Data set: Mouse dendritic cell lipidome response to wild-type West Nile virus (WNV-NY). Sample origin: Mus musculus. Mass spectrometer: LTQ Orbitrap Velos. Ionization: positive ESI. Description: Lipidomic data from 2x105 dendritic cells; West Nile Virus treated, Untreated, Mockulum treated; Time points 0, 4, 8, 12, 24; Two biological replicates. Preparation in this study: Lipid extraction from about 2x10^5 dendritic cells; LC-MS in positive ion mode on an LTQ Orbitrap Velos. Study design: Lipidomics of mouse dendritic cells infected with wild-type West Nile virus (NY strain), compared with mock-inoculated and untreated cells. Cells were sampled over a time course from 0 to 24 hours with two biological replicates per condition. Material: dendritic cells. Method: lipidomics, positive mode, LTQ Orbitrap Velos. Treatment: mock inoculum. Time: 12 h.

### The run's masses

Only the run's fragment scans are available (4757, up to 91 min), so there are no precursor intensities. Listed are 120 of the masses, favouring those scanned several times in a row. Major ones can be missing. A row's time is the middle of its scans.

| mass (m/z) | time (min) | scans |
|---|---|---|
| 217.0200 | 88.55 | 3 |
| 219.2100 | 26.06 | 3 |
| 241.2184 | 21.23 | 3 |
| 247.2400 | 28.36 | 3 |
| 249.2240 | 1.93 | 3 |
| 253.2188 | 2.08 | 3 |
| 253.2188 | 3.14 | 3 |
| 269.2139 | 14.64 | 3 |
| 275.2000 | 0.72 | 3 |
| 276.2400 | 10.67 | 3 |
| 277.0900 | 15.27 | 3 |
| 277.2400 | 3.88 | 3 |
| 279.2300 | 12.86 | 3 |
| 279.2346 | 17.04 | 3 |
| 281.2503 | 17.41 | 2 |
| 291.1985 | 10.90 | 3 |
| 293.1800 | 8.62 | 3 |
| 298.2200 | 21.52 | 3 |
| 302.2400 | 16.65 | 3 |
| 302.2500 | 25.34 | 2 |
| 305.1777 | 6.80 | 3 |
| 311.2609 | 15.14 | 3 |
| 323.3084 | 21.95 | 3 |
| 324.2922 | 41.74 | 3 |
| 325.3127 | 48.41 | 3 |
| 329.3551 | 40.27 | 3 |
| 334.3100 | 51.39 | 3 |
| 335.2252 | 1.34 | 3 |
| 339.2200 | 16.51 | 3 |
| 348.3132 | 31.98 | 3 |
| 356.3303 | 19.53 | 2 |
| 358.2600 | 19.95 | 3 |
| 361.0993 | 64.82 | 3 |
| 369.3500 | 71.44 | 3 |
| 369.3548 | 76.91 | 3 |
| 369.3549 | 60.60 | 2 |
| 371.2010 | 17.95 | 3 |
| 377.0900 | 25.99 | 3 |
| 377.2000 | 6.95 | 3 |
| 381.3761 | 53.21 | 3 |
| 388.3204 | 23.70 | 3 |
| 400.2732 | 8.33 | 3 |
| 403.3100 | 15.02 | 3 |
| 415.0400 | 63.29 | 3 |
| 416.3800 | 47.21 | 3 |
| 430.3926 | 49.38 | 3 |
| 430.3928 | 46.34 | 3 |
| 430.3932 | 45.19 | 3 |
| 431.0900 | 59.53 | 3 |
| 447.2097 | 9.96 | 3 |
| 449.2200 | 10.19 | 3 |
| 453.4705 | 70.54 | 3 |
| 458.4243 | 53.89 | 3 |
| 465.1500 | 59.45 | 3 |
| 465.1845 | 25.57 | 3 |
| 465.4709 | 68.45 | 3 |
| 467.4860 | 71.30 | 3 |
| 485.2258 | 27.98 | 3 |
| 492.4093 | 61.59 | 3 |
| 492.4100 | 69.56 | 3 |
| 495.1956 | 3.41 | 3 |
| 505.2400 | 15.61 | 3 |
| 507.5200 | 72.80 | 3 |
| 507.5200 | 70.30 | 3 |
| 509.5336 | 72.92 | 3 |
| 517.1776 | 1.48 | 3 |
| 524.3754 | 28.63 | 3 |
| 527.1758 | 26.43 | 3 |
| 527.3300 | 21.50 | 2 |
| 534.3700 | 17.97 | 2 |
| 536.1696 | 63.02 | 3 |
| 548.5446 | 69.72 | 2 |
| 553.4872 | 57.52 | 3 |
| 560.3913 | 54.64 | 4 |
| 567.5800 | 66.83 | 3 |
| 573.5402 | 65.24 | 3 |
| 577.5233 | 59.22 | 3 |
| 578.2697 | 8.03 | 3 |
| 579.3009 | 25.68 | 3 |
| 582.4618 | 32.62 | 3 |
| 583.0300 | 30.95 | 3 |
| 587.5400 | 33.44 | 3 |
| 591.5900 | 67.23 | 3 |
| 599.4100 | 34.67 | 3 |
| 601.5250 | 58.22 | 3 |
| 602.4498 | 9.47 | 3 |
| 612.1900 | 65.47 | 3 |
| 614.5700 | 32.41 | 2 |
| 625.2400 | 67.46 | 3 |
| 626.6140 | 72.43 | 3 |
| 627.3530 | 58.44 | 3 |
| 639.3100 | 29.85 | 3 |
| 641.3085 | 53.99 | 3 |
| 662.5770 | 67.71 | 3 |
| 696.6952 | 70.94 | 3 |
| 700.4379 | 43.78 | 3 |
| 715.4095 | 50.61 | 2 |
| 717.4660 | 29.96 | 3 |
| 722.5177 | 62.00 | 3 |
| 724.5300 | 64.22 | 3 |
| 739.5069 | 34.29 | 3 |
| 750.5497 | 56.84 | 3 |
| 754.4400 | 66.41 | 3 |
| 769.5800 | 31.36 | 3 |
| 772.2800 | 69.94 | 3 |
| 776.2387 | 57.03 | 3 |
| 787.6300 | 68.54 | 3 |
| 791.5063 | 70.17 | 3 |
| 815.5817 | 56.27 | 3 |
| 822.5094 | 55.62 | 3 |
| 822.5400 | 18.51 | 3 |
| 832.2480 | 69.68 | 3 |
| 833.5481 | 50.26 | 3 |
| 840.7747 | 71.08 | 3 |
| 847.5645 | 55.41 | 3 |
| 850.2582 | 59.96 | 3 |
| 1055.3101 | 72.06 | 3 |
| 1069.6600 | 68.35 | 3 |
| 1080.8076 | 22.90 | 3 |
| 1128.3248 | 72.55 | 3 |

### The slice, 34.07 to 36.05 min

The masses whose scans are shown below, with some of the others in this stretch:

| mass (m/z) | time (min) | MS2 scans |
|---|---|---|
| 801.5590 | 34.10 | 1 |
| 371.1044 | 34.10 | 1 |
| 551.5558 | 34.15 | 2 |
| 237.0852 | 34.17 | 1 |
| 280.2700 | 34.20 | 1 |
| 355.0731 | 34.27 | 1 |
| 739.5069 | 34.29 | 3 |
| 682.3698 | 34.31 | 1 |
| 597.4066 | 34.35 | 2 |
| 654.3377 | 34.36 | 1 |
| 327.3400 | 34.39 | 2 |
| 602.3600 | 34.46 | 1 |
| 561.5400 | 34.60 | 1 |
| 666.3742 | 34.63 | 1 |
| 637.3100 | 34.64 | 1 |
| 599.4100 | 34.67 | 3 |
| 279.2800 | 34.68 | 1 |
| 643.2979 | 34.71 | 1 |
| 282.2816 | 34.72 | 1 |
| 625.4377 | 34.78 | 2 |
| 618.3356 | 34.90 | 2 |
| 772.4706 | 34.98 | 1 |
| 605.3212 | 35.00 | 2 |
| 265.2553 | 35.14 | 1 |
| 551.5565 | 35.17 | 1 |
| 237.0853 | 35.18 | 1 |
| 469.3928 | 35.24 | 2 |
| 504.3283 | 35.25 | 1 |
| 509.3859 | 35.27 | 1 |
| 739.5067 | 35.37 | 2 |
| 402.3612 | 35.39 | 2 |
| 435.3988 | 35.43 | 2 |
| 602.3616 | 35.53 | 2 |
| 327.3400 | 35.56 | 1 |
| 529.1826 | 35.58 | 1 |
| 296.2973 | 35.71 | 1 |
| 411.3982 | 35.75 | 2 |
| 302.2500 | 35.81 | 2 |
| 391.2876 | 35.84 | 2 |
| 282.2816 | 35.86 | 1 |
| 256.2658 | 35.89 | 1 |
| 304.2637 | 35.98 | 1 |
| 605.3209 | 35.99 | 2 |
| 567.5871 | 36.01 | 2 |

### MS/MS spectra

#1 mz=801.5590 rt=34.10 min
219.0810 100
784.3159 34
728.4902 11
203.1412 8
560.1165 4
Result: Ion C48H73N4O6+, likely [M+NH4]+ of C48H69N3O6; structure open. Another ion of the same compound would help confirm this. Confidence 0.72.
Peak assignments:
  728.4902: C44H64N4O5+•
  219.0810: C14H9N3+•
  203.1412: C9H19N2O3+

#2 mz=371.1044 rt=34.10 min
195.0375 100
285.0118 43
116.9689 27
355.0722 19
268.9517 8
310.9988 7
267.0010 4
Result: Likely siloxane background ion. Confidence 0.95.

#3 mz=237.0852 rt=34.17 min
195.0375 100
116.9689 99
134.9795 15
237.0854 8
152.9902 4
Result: Probably not a sample metabolite as such: calcium adduct ion, CaC8H21O3S+. Confidence 0.93.

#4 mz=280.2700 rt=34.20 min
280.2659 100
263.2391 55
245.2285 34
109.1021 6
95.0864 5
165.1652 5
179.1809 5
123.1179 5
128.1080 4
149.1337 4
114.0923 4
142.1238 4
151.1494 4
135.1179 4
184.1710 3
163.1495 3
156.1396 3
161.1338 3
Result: No annotation.

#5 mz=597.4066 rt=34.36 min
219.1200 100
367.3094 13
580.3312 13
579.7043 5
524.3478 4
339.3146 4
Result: Best ion formula, uncertain: C34H53N4O5+. Another ion of the same compound would help confirm this.

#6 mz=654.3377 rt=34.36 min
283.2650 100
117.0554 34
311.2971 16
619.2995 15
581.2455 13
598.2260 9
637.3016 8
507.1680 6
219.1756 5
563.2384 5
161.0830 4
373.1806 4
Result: Mass differences fit H2O + NH3 to 619.2995. By mass alone: 117.0554 C5H9O3+.

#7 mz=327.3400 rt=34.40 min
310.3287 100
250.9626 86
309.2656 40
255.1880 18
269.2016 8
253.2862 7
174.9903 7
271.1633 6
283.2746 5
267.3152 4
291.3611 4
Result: The ion is C20H43N2O+. A better scan would help confirm this. Some main peaks are unassigned, so the spectrum may be mixed.

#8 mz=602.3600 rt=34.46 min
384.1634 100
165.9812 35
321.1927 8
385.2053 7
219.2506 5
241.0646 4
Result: Best ion formula, uncertain: C34H49N3NaO5+. A better scan would help confirm this.

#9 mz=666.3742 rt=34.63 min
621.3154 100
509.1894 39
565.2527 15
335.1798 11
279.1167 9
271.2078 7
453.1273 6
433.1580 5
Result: Mass differences fit C2H7N to 621.3154. Tentative formulas, best first: C35H58NO7P2+ 0.47.

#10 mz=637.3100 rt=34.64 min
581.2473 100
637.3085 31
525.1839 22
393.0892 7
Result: Mass differences fit C4H8 to 581.2473. Tentative formulas, best first: C33H49O10S+ 0.19.

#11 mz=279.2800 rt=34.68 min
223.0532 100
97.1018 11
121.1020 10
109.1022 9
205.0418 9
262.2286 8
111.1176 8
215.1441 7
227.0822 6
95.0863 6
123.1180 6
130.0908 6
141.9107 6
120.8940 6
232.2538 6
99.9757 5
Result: By mass alone: 123.1180 C9H15+, 121.1020 C9H13+, 111.1176 C8H15+, 109.1022 C8H13+, 97.1018 C7H13+, 95.0863 C7H11+.

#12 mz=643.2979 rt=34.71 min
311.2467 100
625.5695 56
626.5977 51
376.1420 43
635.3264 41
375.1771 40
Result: The ion is C33H50NaO7P2+. Another ion of the same compound would help confirm this.

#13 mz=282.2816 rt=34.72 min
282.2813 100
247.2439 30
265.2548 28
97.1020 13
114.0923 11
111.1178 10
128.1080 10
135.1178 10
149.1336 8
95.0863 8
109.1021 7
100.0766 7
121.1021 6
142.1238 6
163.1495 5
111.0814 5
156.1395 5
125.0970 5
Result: Tentatively the lipid FA 18:1 amide (C18H35NO, [M+H]+). Confidence 0.53.
Peak assignments:
  282.2813: precursor
  265.2548: C18H33O+ (NH3 lost)
  247.2439: C18H31+ (H2O + NH3 lost)
  156.1395: C9H18NO+
  149.1336: C11H17+
  142.1238: C8H16NO+
  135.1178: C10H15+
  128.1080: C7H14NO+
  125.0970: C8H13O+
  121.1021: C9H13+
  114.0923: C6H12NO+
  111.1178: C8H15+
  111.0814: C7H11O+
  109.1021: C8H13+
  100.0766: C5H10NO+
  97.1020: C7H13+
  95.0863: C7H11+

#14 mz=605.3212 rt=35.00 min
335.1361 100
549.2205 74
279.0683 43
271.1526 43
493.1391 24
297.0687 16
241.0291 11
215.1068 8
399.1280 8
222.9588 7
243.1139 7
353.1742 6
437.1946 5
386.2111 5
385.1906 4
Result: The ion is C33H51O6P2+. A better scan would help confirm this.

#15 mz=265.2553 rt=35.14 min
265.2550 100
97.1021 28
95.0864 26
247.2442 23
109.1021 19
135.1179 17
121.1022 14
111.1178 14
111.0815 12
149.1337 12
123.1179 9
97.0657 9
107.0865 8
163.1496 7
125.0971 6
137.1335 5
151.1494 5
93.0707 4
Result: The ion is C18H33O+. Confidence 1.00. Likely class: Fatty Acyls.
Peak assignments:
  265.2550: precursor
  247.2442: C18H31+ (H2O lost)
  163.1496: C12H19+
  151.1494: C11H19+
  149.1337: C11H17+
  137.1335: C10H17+
  135.1179: C10H15+
  125.0971: C8H13O+
  123.1179: C9H15+
  121.1022: C9H13+
  111.1178: C8H15+
  111.0815: C7H11O+
  109.1021: C8H13+
  107.0865: C8H11+
  97.1021: C7H13+
  97.0657: C6H9O+
  95.0864: C7H11+
  93.0707: C7H9+

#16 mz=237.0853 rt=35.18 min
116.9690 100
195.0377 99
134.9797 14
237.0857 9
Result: Probably not a sample metabolite as such: calcium adduct ion, CaC8H21O3S+. Confidence 0.93.

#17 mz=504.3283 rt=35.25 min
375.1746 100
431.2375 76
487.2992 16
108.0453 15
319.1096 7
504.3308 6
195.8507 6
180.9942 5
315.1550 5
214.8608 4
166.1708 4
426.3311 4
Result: Best ion formula, uncertain: C29H47NO4P+. Confidence 0.59.
Peak assignments:
  504.3308: precursor
  487.2992: C29H44O4P+ (NH3 lost)
  431.2375: C25H36O4P+ (C4H11N lost)
  375.1746: C21H28O4P+
Structure candidates for C29H43O4P [M+NH4]+, most likely first:
  CC(C)(C)c1cc2c(c(C(C)(C)C)c1)OP(=O)(O)Oc1c(cc(C(C)(C)C)cc1C(C)(C)C)C2, p=0.47
  other, p=0.53

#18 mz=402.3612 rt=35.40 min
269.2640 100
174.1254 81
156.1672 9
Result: The ion is C23H48NO4+. A better scan would help confirm this.

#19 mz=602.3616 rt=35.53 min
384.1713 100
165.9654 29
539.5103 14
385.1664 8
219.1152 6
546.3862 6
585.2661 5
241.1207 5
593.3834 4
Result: Likely Cn1c(=O)n(Cc2cc(C(C)(C)C)c(O)c(C(C)(C)C)c2)c(=O)n(Cc2cc(C(C)(C)C)c(O)c(C(C)(C)C)c2)c1=O (C34H49N3O5, [M+Na]+). A better scan would help confirm this. Confidence 0.73.
Peak assignments:
  384.1713: C22H23N3NaO2+
  241.1207: C11H17N2O4+
Structure candidates for C34H49N3O5 [M+Na]+, most likely first:
  Cn1c(=O)n(Cc2cc(C(C)(C)C)c(O)c(C(C)(C)C)c2)c(=O)n(Cc2cc(C(C)(C)C)c(O)c(C(C)(C)C)c2)c1=O, p=0.73
  other, p=0.27

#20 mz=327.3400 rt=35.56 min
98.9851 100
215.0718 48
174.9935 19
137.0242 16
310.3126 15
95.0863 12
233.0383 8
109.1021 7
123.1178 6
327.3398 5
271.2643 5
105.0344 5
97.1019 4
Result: The ion is C20H43N2O+. A better scan would help confirm this.

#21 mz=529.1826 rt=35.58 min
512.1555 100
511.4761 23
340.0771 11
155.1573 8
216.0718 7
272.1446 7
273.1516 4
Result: Mass differences fit NH3 to 512.1555. Tentative formulas, best first: C21H29N4O12+ 0.65. If C21H29N4O12+: assigned ions: 512.1555 C21H26N3O12+, 273.1516 C17H21O3+, 272.1446 C20H18N+.

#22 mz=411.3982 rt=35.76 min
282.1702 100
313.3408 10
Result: Best ion formula, uncertain: C25H51N2O2+. A better scan would help confirm this. Some main peaks are unassigned, so the spectrum may be mixed.

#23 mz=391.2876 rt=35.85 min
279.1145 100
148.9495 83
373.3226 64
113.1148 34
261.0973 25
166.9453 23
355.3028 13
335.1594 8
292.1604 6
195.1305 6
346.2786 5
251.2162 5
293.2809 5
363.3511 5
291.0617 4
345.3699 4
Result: The ion is C24H39O4+. A better scan would help confirm this. Some main peaks are unassigned, so the spectrum may be mixed.

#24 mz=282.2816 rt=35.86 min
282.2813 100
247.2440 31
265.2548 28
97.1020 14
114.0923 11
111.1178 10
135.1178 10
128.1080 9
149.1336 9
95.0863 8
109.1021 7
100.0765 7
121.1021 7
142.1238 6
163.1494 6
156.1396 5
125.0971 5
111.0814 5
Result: Tentatively the lipid FA 18:1 amide (C18H35NO, [M+H]+). Confidence 0.53.
Peak assignments:
  282.2813: precursor
  265.2548: C18H33O+ (NH3 lost)
  247.2440: C18H31+ (H2O + NH3 lost)
  156.1396: C9H18NO+
  149.1336: C11H17+
  142.1238: C8H16NO+
  135.1178: C10H15+
  128.1080: C7H14NO+
  125.0971: C8H13O+
  121.1021: C9H13+
  114.0923: C6H12NO+
  111.1178: C8H15+
  111.0814: C7H11O+
  109.1021: C8H13+
  100.0765: C5H10NO+
  97.1020: C7H13+
  95.0863: C7H11+

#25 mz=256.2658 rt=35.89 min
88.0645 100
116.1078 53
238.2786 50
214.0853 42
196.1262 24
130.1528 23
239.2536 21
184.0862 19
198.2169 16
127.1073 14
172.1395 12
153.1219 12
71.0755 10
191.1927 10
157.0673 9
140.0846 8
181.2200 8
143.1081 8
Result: By mass alone: 116.1078 C6H14NO+.

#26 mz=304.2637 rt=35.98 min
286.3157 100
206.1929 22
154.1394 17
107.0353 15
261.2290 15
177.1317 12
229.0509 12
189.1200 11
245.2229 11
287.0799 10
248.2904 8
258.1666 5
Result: The ion is C18H35NNaO+. Another ion of the same compound would help confirm this.

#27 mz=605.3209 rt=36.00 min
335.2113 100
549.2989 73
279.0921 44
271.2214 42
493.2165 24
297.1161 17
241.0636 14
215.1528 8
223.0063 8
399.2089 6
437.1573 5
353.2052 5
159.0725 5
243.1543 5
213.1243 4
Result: The ion is C33H51O6P2+. A better scan would help confirm this.

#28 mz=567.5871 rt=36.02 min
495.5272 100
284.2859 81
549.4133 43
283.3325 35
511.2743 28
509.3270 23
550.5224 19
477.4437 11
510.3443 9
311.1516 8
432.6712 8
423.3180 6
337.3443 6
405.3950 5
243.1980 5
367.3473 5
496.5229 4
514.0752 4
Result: Best ion formula, uncertain: C36H75N2O2+. Some main peaks are unassigned, so the spectrum may be mixed.

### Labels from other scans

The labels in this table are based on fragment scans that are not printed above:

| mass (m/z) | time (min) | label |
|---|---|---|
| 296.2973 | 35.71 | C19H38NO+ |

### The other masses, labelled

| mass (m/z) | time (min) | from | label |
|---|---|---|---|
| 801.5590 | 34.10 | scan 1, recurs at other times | probably C48H69N3O6 [M+NH4]+ (perhaps background, or a peak's tail) |
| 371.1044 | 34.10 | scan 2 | probably a siloxane background ion |
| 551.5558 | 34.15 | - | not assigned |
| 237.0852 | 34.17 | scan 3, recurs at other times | probably a calcium adduct ion (perhaps background, or a peak's tail) |
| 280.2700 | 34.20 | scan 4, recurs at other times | not assigned (perhaps background, or a peak's tail) |
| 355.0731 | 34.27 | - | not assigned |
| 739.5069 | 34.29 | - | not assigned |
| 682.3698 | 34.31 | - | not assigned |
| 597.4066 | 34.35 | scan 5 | tentatively C34H53N4O5+ |
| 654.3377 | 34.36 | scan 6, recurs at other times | not assigned (perhaps background, or a peak's tail) |
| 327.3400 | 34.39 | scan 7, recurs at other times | probably C20H43N2O+ (the spectrum may be mixed) (perhaps background, or a peak's tail) |
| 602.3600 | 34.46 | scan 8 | tentatively C34H49N3NaO5+ |
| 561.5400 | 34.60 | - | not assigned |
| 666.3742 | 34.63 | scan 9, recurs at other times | not assigned (perhaps background, or a peak's tail) |
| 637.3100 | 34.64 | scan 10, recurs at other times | not assigned (perhaps background, or a peak's tail) |
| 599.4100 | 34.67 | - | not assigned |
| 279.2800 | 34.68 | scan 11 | not assigned |
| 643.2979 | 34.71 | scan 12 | probably C33H50NaO7P2+ |
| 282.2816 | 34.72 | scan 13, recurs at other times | tentatively FA 18:1 amide, C18H35NO [M+H]+, usually a lab contaminant (perhaps background, or a peak's tail) |
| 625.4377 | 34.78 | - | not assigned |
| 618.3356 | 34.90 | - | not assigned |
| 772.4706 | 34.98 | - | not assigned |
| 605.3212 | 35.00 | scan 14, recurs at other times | probably C33H51O6P2+ (perhaps background, or a peak's tail) |
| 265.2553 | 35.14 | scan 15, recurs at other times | C18H33O+ (perhaps background, or a peak's tail) |
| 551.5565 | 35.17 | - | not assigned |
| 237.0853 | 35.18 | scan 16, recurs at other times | probably a calcium adduct ion (perhaps background, or a peak's tail) |
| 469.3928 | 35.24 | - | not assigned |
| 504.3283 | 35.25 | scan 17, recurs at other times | tentatively C29H47NO4P+ (perhaps background, or a peak's tail) |
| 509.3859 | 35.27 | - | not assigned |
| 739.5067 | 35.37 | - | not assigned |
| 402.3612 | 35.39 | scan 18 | probably C23H48NO4+ |
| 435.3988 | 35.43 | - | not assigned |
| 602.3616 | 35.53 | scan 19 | likely Cn1c(=O)n(Cc2cc(C(C)(C)C)c(O)c(C(C)(C)C)c2)c(=O)n(Cc2cc(C(C)(C)C)c(O)c(C(C)(C)C)c2)c1=O, C34H49N3O5 [M+Na]+, usually a lab contaminant |
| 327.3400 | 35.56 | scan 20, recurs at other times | probably C20H43N2O+ (perhaps background, or a peak's tail) |
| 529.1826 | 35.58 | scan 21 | not assigned |
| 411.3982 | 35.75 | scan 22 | tentatively C25H51N2O2+ (the spectrum may be mixed) |
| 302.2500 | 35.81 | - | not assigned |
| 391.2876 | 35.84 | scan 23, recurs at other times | probably C24H39O4+ (the spectrum may be mixed) (perhaps background, or a peak's tail) |
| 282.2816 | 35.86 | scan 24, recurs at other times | tentatively FA 18:1 amide, C18H35NO [M+H]+, usually a lab contaminant (perhaps background, or a peak's tail) |
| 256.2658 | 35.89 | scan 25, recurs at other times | not assigned (perhaps background, or a peak's tail) |
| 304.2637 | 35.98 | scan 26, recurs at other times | probably C18H35NNaO+ (perhaps background, or a peak's tail) |
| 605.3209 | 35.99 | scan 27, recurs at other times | probably C33H51O6P2+ (perhaps background, or a peak's tail) |
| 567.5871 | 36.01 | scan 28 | tentatively C36H75N2O2+ (the spectrum may be mixed) |